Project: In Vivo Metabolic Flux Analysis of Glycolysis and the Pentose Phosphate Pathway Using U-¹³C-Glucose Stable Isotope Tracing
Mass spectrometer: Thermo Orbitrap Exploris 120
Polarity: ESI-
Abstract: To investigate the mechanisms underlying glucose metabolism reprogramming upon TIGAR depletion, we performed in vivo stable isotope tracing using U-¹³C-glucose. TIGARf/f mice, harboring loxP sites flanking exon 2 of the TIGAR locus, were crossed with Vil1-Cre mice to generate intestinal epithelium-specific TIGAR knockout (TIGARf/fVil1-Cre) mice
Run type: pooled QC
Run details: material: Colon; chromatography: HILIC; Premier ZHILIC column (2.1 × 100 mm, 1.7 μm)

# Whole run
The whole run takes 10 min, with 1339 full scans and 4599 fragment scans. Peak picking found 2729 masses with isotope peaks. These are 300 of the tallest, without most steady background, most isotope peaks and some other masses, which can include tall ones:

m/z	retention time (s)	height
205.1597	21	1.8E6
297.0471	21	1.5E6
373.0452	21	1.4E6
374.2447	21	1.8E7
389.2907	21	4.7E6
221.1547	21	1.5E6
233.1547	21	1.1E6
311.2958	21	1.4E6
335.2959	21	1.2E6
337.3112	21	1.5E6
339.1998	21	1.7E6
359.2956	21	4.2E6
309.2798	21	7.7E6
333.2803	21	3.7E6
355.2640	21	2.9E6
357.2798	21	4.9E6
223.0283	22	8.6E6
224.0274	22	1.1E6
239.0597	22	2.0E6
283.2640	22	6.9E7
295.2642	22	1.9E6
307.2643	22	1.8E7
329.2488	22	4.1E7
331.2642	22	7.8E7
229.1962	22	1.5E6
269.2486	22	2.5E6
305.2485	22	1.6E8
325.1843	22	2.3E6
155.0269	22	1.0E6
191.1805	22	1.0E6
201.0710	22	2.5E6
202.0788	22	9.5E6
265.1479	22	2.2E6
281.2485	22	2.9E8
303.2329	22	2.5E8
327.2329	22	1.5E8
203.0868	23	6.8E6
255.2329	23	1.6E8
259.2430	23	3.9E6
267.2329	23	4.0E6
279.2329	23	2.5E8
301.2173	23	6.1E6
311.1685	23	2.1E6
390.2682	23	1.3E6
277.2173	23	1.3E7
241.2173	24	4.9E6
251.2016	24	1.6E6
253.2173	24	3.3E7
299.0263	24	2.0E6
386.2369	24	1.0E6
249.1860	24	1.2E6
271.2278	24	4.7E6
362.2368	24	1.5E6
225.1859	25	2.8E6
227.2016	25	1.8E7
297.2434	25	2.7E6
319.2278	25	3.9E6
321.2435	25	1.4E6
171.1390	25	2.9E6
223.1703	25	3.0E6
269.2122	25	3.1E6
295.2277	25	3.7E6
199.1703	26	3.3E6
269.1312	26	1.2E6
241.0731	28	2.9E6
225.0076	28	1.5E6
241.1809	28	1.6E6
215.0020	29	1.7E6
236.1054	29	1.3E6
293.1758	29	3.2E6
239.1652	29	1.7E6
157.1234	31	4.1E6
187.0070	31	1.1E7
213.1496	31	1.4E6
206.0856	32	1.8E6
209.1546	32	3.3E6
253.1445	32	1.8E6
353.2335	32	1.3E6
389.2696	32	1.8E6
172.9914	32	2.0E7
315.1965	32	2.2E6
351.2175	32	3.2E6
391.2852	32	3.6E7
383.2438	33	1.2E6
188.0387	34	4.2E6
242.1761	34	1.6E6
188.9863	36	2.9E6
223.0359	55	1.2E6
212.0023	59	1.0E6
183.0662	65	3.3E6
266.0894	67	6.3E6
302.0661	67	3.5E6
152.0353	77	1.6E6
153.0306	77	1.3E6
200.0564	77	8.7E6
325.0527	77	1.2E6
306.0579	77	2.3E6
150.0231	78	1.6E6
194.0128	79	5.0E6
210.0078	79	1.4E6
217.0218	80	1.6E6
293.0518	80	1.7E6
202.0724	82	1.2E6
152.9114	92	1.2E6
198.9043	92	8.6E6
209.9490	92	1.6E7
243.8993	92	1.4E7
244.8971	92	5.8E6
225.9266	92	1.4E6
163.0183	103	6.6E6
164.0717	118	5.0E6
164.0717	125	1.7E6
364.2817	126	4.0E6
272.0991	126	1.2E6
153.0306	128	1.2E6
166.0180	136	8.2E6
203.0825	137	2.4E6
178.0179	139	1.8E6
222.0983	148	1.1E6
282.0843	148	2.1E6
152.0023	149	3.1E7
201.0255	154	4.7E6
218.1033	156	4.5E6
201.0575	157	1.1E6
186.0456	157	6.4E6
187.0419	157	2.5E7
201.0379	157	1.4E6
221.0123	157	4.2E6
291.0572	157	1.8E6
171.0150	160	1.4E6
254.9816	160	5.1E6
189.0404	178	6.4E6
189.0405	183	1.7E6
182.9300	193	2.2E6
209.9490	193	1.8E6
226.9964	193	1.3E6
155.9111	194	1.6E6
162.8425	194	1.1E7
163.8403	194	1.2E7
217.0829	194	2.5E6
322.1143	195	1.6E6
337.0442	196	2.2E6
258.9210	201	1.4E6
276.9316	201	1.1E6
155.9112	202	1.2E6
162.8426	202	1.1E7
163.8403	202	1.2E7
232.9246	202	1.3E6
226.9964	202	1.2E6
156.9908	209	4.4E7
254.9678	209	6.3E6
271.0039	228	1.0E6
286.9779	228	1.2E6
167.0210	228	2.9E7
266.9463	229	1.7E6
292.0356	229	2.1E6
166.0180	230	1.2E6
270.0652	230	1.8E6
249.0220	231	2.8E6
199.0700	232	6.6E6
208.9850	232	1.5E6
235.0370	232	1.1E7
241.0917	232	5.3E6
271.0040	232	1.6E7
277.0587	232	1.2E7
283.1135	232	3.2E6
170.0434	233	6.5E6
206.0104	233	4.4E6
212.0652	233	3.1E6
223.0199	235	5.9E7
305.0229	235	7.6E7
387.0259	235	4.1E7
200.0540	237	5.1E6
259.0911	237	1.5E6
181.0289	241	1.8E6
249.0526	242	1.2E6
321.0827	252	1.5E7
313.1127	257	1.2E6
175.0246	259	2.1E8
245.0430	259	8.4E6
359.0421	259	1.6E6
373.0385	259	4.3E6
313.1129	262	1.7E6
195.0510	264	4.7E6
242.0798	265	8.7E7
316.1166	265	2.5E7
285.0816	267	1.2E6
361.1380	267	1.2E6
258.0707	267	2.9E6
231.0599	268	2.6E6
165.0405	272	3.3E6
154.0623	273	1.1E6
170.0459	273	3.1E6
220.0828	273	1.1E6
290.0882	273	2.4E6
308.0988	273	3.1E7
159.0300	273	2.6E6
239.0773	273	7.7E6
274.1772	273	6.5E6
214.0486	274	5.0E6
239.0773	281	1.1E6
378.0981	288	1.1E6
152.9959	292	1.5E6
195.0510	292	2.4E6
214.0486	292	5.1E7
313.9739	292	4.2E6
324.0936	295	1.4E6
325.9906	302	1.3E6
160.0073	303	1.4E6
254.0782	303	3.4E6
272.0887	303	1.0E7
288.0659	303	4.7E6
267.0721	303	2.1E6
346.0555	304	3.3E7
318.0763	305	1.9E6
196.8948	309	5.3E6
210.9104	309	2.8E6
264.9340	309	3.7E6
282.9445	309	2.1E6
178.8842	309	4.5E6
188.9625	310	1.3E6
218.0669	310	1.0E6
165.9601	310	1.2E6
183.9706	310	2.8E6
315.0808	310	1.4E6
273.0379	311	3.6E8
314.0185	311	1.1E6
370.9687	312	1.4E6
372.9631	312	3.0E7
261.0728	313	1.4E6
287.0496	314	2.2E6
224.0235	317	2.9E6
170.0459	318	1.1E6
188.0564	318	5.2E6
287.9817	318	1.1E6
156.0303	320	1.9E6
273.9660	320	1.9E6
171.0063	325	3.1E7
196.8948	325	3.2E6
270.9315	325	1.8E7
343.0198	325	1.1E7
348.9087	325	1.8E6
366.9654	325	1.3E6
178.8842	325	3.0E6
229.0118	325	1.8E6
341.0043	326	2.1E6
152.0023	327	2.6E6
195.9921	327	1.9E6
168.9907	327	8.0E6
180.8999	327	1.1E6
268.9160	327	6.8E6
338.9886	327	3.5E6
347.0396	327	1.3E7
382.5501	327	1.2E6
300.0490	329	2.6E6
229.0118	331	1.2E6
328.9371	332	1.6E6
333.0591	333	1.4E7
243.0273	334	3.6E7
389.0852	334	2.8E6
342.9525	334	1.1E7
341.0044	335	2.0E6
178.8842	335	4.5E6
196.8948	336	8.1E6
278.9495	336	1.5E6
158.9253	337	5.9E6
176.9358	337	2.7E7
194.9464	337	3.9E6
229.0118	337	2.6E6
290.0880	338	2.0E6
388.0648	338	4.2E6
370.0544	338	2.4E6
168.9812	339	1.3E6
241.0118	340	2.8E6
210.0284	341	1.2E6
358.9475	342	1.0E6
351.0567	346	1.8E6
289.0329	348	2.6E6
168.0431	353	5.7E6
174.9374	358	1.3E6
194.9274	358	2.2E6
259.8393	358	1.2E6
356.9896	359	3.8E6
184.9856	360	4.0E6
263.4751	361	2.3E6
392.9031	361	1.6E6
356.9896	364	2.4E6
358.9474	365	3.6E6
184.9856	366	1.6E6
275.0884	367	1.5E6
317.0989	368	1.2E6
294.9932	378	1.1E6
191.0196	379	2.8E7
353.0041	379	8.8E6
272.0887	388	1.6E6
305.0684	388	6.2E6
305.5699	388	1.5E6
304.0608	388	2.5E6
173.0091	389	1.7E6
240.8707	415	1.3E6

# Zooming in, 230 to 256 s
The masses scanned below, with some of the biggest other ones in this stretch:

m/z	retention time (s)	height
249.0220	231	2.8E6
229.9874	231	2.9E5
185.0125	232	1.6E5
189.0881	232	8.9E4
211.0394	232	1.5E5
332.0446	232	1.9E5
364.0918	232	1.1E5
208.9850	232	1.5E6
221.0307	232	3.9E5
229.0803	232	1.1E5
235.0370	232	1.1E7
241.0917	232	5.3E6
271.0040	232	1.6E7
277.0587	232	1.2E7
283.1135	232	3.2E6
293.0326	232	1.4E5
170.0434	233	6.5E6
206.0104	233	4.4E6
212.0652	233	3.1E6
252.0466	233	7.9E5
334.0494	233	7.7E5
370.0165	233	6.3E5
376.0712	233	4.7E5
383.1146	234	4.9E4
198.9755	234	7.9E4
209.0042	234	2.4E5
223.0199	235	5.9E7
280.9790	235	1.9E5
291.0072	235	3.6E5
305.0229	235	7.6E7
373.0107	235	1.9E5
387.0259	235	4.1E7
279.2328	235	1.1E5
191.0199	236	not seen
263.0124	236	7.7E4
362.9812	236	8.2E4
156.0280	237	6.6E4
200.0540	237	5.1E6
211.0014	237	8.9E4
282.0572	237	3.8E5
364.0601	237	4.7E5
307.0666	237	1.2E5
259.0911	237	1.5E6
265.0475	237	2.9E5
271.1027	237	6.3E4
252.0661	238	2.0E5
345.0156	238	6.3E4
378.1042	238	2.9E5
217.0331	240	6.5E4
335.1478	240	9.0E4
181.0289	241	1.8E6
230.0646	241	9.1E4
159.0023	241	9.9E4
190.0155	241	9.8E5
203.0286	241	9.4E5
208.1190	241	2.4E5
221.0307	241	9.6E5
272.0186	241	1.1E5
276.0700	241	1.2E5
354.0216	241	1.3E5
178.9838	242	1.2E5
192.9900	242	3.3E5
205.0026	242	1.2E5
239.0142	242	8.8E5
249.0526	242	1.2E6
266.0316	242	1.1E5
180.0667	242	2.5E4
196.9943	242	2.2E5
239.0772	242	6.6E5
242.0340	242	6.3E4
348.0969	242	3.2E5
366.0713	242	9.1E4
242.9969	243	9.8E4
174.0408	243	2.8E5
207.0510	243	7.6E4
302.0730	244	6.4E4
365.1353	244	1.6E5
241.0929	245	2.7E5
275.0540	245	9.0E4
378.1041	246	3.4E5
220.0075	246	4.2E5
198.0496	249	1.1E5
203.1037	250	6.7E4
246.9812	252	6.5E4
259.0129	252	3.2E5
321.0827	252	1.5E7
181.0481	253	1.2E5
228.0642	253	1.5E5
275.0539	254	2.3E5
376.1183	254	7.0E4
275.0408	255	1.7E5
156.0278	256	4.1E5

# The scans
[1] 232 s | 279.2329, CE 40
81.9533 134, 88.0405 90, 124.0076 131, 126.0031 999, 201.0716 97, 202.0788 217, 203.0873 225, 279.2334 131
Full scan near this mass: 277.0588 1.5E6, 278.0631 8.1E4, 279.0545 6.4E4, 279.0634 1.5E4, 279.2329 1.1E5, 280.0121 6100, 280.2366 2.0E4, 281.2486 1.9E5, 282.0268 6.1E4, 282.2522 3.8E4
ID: Tentative composition C18H31O2-. Much of the strong signal is not assigned to this ion.

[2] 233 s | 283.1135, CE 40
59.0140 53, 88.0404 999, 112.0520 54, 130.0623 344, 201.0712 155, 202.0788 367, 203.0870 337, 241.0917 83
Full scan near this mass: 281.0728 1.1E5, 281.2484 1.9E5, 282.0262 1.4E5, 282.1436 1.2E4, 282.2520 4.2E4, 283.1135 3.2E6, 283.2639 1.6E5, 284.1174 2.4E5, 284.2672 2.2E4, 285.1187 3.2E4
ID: Low-mass fragments fit 112.0520 C4H6N3O-, 88.0404 C3H6NO2-, 59.0140 C2H3O2-.

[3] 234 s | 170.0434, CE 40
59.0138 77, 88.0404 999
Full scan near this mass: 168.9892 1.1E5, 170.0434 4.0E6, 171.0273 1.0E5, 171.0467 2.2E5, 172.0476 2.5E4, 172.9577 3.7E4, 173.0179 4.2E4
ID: C5H9NNaO4-; most likely C4H9NO2 as [M-H+HCOONa]-. No structure assigned. Another ion of the same compound would help confirm this. (p = 0.77).
Assigned peaks:
- 59.0138 = C2H3O2-
- 88.0404 = C3H6NO2- loss of C2H3NaO2

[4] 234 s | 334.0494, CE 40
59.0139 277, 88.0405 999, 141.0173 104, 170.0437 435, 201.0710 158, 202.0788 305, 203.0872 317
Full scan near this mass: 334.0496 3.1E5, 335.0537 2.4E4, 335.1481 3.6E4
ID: Low-mass fragments fit 88.0405 C3H6NO2-, 59.0139 C2H3O2-.

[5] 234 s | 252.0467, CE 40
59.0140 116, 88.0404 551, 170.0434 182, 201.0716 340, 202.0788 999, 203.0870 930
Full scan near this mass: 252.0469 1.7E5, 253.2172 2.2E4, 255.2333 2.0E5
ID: Low-mass fragments fit 59.0140 C2H3O2-.

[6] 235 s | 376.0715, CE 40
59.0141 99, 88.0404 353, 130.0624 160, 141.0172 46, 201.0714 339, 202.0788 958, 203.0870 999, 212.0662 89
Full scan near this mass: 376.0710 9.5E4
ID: Low-mass fragments fit 88.0404 C3H6NO2-, 59.0141 C2H3O2-.

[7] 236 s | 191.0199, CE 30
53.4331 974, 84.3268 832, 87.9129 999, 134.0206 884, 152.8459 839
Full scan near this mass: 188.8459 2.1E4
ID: Tentative composition C6H7O7-. Much of the strong signal is not assigned to this ion.

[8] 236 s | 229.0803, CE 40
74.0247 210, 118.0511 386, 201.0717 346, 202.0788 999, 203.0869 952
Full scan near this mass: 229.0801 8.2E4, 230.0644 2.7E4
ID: Low-mass fragments fit 118.0511 C4H8NO3-, 74.0247 C2H4NO2-.

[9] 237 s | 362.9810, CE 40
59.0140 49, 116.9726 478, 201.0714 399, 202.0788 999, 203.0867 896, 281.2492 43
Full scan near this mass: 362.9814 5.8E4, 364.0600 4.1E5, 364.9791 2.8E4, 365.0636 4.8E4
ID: Likely salt cluster ion: C8H12O8ClNa4-. (p = 0.79)

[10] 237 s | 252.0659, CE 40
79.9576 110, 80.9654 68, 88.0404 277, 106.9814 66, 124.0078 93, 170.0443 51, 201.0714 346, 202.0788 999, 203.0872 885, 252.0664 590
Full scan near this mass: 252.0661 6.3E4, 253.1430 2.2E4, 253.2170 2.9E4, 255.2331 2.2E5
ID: Low-mass fragments fit 88.0404 C3H6NO2-.

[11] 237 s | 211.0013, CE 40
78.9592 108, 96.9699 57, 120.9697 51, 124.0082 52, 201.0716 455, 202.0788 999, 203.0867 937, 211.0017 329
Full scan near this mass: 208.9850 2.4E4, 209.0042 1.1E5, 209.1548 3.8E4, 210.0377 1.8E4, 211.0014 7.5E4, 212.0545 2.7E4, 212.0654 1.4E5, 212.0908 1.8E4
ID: C5H8O7P-; most likely C5H9O7P as [M-H]-. No structure assigned. Much of the strong signal is not assigned to this ion.

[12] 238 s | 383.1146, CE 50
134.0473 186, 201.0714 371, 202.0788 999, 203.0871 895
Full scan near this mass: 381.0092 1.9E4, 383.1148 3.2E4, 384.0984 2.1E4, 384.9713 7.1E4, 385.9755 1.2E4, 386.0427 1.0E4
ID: Low-mass fragments fit 134.0473 C5H4N5-. Tentative formulas, best first: C22H15N4O3- 0.31; C21H19O7- 0.26.

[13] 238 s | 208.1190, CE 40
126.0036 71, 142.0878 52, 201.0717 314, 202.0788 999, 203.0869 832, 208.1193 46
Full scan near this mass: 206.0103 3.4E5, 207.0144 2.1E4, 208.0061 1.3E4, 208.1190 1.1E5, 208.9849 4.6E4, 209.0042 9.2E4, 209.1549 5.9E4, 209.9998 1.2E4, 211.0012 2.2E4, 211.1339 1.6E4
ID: Tentative composition C8H18NO5-. Much of the strong signal is not assigned to this ion.

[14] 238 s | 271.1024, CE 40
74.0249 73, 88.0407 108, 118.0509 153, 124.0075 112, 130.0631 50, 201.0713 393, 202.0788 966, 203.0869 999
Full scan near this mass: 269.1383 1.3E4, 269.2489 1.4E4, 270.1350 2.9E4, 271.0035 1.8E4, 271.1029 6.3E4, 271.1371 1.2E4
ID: Low-mass fragments fit 118.0509 C4H8NO3-, 88.0407 C3H6NO2-, 74.0249 C2H4NO2-.

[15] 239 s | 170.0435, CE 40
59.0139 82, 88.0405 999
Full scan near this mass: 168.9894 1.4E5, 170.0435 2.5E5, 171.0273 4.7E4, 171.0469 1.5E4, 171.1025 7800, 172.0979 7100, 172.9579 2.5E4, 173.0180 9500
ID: C5H9NNaO4-; most likely C4H9NO2 as [M-H+HCOONa]-. No structure assigned. Another ion of the same compound would help confirm this. (p = 0.71).
Assigned peaks:
- 59.0139 = C2H3O2-
- 88.0405 = C3H6NO2- loss of C2H3NaO2

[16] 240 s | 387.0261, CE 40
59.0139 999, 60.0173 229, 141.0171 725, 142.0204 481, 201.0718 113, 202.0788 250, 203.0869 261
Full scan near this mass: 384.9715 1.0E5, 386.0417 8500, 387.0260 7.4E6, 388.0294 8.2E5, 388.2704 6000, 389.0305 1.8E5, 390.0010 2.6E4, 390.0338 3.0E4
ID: Likely salt cluster ion: C10H15O10Na4-. (p = 0.86)

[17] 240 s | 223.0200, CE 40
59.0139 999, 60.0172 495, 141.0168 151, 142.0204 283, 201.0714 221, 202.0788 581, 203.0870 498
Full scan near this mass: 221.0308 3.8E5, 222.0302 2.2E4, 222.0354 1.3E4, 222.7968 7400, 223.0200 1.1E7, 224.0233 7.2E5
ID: Likely salt cluster ion: C6H9O6Na2-. A better scan would help confirm this. (p = 0.95)

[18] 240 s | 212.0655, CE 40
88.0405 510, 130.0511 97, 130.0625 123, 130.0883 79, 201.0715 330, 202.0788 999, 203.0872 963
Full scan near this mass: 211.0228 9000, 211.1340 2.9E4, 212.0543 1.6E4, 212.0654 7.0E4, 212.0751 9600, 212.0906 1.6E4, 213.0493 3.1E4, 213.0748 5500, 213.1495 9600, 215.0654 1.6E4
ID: Low-mass fragments fit 130.0511 C5H8NO3-, 88.0405 C3H6NO2-.

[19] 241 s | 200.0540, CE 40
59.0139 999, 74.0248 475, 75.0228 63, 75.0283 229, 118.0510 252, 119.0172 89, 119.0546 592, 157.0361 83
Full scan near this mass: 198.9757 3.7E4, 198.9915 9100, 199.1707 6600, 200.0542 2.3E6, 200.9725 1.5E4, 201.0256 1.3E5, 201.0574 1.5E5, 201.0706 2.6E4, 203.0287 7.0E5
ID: C6H11NNaO5-; most likely C6H13NO5 as [M+Na-2H]-. No structure assigned. Another ion of the same compound would help confirm this. (p = 0.90).
Assigned peaks:
- 59.0139 = C2H3O2-
- 74.0248 = C2H4NO2-
- 118.0510 = C4H8NO3- loss of C2H3NaO2

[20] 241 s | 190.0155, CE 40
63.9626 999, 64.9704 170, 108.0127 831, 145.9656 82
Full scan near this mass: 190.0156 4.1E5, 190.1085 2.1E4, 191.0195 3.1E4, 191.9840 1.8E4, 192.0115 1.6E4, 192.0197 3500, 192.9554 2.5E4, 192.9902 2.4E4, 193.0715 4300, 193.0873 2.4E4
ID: Tentative composition C4H7F3NO2S-. (p = 0.57).
Assigned peaks:
- 64.9704 = HO2S-
- 108.0127 = C2H6NO2S- loss of C2HF3
Possible structures for C4H8F3NO2S [M-H]- (probability):
- 2,2,2-trifluoro-N,N-dimethylethanesulfonamide, CN(C)S(=O)(=O)CC(F)(F)F 0.11
- CN(C)S(=O)(=O)C(F)C(F)F (in silico) 0.07
- none of these 0.82

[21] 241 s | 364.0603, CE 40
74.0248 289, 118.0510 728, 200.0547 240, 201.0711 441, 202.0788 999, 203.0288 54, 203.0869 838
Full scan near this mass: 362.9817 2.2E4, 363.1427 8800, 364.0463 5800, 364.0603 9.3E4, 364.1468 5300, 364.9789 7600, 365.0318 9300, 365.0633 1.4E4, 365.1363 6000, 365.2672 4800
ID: Low-mass fragments fit 118.0510 C4H8NO3-, 74.0248 C2H4NO2-.

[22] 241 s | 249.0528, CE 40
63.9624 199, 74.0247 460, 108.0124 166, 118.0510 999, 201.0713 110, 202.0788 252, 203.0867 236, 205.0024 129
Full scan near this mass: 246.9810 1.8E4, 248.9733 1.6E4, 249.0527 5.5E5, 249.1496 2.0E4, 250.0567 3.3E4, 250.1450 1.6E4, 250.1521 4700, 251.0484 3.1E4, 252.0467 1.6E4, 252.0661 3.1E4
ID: Low-mass fragments fit 74.0247 C2H4NO2-.

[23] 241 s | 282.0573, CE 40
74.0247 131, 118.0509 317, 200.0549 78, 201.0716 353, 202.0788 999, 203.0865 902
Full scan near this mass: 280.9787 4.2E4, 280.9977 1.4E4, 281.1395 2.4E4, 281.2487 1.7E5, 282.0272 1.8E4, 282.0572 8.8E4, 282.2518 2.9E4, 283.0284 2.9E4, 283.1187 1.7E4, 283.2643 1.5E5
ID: Low-mass fragments fit 74.0247 C2H4NO2-.

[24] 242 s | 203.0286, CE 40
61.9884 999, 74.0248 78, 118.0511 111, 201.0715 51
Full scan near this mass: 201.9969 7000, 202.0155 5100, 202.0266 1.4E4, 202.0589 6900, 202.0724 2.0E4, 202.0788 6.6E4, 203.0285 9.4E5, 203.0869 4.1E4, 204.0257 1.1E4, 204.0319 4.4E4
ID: Low-mass fragments fit 74.0248 C2H4NO2-.

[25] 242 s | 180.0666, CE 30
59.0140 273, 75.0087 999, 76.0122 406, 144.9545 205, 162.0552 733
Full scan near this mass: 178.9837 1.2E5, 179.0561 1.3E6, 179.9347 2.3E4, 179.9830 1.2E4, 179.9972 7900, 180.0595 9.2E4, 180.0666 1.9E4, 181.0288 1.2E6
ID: Neutral losses: H2O to 162.0552. Low-mass fragments fit 75.0087 C2H3O3-, 59.0140 C2H3O2-. The spectrum may be mixed.

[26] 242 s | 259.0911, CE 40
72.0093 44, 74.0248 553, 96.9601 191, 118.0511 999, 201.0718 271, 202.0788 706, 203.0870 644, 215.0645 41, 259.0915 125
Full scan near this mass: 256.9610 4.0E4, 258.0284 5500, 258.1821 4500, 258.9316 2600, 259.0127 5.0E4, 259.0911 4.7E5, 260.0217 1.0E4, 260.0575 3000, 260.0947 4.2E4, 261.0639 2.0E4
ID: Low-mass fragments fit 118.0511 C4H8NO3-, 74.0248 C2H4NO2-.

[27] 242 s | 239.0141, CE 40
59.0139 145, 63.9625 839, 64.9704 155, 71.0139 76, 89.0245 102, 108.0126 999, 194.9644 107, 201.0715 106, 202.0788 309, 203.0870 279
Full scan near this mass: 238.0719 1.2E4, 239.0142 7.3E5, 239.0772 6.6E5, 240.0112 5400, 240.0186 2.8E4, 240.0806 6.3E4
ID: Low-mass fragments fit 71.0139 C3H3O2-, 59.0139 C2H3O2-.

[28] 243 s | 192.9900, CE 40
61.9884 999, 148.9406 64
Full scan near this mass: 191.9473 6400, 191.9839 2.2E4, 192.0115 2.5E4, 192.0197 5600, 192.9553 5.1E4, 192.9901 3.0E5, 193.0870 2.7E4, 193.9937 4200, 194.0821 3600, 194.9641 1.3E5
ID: Tentative formulas, best first: C4H2FN2O6- 0.99.

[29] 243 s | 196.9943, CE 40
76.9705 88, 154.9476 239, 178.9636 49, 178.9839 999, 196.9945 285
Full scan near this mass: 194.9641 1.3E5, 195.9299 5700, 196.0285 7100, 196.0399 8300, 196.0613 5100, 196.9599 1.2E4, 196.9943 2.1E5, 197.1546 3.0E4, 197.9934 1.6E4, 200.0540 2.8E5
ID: Likely inorganic or metal-containing ion. A better scan would help confirm this. (p = 0.78)

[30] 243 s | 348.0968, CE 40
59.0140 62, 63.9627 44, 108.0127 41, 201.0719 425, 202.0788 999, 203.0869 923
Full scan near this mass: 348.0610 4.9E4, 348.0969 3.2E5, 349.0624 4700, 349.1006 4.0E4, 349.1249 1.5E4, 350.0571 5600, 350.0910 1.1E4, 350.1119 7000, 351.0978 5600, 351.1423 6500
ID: Low-mass fragments fit 59.0140 C2H3O2-. Tentative formulas, best first: C17H13F3N3O2- 0.65; C19H17ClF2NO- 0.34. If right, neutral C17H14F3N3O2, [M-H]-.

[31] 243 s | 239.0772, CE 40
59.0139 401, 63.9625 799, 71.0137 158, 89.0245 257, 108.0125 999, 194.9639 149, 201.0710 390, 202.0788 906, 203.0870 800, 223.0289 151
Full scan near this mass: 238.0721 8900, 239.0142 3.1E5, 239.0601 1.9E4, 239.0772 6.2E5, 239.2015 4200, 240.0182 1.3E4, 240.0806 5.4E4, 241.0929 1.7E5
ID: Tentative composition C8H15O8-. Much of the strong signal is not assigned to this ion.

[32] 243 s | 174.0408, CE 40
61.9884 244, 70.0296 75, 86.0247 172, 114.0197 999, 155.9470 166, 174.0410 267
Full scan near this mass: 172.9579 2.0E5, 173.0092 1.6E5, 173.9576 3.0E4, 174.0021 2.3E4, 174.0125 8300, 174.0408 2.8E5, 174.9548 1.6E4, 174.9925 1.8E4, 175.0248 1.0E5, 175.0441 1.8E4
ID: The ion is C6H8NO5-. (p = 0.99).
Assigned peaks:
- 70.0296 = C3H4NO-
- 86.0247 = C3H4NO2- loss of C3H4O3
- 114.0197 = C4H4NO3- loss of C2H4O2
- 174.0410 = precursor

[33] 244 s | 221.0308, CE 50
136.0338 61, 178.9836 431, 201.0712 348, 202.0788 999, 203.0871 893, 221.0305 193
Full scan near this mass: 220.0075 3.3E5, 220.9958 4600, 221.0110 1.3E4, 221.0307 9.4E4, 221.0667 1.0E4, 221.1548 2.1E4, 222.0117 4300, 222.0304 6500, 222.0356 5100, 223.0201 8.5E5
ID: Tentative composition C7H9O8-. Another ion of the same compound would help confirm this. Much of the strong signal is not assigned to this ion.

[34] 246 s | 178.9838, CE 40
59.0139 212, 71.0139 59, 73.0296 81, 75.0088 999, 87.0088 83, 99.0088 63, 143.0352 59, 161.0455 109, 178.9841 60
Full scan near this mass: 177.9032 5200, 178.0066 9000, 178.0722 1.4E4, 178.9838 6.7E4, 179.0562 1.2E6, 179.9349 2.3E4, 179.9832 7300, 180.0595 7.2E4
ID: Tentative formulas, best first: C5H7O3S2- 0.75. If right, neutral C5H8O3S2, [M-H]-. Under C5H7O3S2-: peaks explained: 99.0088 C4H3O3-, 87.0088 C3H3O3-, 75.0088 C2H3O3-, 73.0296 C3H5O2-, 71.0139 C3H3O2-, 59.0139 C2H3O2-. The spectrum may be mixed.

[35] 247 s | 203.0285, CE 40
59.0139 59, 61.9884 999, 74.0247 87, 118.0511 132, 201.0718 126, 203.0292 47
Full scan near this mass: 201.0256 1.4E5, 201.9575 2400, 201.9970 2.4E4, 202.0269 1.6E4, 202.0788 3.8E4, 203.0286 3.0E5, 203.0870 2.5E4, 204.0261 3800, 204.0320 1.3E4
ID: Low-mass fragments fit 74.0247 C2H4NO2-.

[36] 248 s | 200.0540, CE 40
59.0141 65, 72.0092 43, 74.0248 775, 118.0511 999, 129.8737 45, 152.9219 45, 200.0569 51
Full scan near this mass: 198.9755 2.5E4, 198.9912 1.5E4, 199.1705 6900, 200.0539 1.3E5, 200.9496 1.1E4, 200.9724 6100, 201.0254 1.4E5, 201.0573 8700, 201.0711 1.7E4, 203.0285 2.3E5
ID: Tentative composition C6H11NNaO5-. Another ion of the same compound would help confirm this. (p = 0.86).
Assigned peaks:
- 59.0141 = C2H3O2-
- 72.0092 = C2H2NO2-
- 74.0248 = C2H4NO2-
- 118.0511 = C4H8NO3- loss of C2H3NaO2

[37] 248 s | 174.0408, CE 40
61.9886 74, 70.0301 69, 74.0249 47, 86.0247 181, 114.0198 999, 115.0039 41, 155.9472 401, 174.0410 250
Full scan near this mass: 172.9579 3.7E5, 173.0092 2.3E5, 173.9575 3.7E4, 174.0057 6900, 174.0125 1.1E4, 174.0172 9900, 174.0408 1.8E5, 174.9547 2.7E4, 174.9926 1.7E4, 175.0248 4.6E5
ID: The ion is C6H8NO5-. (p = 0.99).
Assigned peaks:
- 70.0301 = C3H4NO-
- 74.0249 = C2H4NO2-
- 86.0247 = C3H4NO2- loss of C3H4O3
- 114.0198 = C4H4NO3- loss of C2H4O2
- 115.0039 = C4H3O4- loss of C2H5NO
- 174.0410 = precursor

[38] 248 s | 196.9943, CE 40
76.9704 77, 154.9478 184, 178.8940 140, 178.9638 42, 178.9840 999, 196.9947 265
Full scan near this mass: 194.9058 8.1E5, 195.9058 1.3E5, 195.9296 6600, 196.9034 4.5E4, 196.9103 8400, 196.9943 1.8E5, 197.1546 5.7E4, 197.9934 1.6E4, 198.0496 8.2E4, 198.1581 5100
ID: Likely inorganic or metal-containing ion. (p = 0.80)

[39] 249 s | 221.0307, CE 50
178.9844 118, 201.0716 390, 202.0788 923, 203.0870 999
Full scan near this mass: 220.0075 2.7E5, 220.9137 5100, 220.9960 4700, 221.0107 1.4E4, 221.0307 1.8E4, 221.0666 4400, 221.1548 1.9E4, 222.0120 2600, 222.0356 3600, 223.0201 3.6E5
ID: Tentative composition C7H9O8-. Another ion of the same compound would help confirm this. Much of the strong signal is not assigned to this ion. The spectrum may be mixed.

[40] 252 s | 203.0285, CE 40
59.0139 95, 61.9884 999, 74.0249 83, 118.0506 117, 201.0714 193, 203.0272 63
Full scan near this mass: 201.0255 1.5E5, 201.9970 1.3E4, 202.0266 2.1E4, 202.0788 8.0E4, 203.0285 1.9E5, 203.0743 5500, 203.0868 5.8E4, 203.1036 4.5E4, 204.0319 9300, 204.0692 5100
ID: Low-mass fragments fit 74.0249 C2H4NO2-.

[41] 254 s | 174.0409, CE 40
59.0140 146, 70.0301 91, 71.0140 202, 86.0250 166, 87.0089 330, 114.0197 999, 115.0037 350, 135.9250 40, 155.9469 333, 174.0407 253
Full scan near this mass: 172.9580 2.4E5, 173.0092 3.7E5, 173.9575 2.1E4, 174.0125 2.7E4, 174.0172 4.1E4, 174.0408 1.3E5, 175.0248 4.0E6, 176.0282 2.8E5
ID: The ion is C6H8NO5-. (p = 0.99).
Assigned peaks:
- 59.0140 = C2H3O2-
- 70.0301 = C3H4NO-
- 71.0140 = C3H3O2-
- 86.0250 = C3H4NO2- loss of C3H4O3
- 87.0089 = C3H3O3- loss of C3H5NO2
- 114.0197 = C4H4NO3- loss of C2H4O2
- 115.0037 = C4H3O4- loss of C2H5NO
- 174.0407 = precursor

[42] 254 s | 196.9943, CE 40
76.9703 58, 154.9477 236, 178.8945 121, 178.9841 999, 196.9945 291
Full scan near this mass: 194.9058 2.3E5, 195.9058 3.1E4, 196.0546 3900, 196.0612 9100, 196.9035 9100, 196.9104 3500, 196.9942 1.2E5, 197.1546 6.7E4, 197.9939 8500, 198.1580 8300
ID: Likely inorganic or metal-containing ion. (p = 0.80)

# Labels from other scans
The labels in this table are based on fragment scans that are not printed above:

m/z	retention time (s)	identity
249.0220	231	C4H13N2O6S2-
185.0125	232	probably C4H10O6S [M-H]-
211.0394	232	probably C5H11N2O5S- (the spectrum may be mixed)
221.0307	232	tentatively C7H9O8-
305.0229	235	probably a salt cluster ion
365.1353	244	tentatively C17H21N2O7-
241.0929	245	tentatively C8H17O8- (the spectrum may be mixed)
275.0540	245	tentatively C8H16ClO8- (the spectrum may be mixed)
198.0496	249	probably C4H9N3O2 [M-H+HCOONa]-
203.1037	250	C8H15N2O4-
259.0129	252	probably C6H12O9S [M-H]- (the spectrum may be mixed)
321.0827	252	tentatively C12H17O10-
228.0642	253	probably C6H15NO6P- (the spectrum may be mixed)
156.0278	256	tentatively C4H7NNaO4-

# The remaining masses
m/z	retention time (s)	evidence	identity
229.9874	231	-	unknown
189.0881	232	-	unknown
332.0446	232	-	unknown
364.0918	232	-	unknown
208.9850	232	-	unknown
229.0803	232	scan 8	unknown
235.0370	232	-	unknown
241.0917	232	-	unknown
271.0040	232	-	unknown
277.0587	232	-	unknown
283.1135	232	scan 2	unknown
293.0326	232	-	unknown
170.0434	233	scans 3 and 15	probably C4H9NO2 [M-H+HCOONa]-
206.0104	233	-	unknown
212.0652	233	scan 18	unknown
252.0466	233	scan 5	unknown
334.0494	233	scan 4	unknown
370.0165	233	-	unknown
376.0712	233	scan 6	unknown
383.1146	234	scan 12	unknown
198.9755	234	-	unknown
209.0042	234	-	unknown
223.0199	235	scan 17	probably a salt cluster ion
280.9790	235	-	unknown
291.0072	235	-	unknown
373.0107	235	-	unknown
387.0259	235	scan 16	probably a salt cluster ion
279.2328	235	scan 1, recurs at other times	tentatively C18H31O2- (the spectrum may be mixed) (perhaps background, or a peak's tail)
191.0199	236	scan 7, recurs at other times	tentatively C6H7O7- (the spectrum may be mixed) (not in the survey scan, so doubtful) (perhaps background, or a peak's tail)
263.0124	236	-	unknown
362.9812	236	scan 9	probably a salt cluster ion
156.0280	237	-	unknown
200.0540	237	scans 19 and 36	probably C6H13NO5 [M+Na-2H]-
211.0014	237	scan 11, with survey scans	probably an isotope peak of 209.0042, and not the ion that its scan alone suggests
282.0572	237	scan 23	unknown
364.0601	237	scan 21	unknown
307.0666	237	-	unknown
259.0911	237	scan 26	unknown
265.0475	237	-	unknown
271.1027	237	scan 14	unknown
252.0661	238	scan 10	unknown
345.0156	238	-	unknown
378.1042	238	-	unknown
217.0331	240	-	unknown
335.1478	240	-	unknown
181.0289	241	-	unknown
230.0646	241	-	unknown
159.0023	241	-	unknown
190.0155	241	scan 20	tentatively C4H7F3NO2S-
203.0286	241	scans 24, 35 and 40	unknown
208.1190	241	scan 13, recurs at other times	tentatively C8H18NO5- (the spectrum may be mixed) (perhaps background, or a peak's tail)
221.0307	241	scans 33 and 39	tentatively C7H9O8- (the spectrum may be mixed)
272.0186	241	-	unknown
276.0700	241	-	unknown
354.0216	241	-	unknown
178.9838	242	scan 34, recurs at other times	unknown (perhaps background, or a peak's tail)
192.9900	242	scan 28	unknown
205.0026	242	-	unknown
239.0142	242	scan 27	unknown
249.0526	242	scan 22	unknown
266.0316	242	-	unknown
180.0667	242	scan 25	unknown
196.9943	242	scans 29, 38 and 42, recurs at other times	probably an inorganic or metal-containing ion (perhaps background, or a peak's tail)
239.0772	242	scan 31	tentatively C8H15O8- (the spectrum may be mixed)
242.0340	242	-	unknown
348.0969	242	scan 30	unknown
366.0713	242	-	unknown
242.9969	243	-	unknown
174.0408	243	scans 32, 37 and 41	C6H8NO5-
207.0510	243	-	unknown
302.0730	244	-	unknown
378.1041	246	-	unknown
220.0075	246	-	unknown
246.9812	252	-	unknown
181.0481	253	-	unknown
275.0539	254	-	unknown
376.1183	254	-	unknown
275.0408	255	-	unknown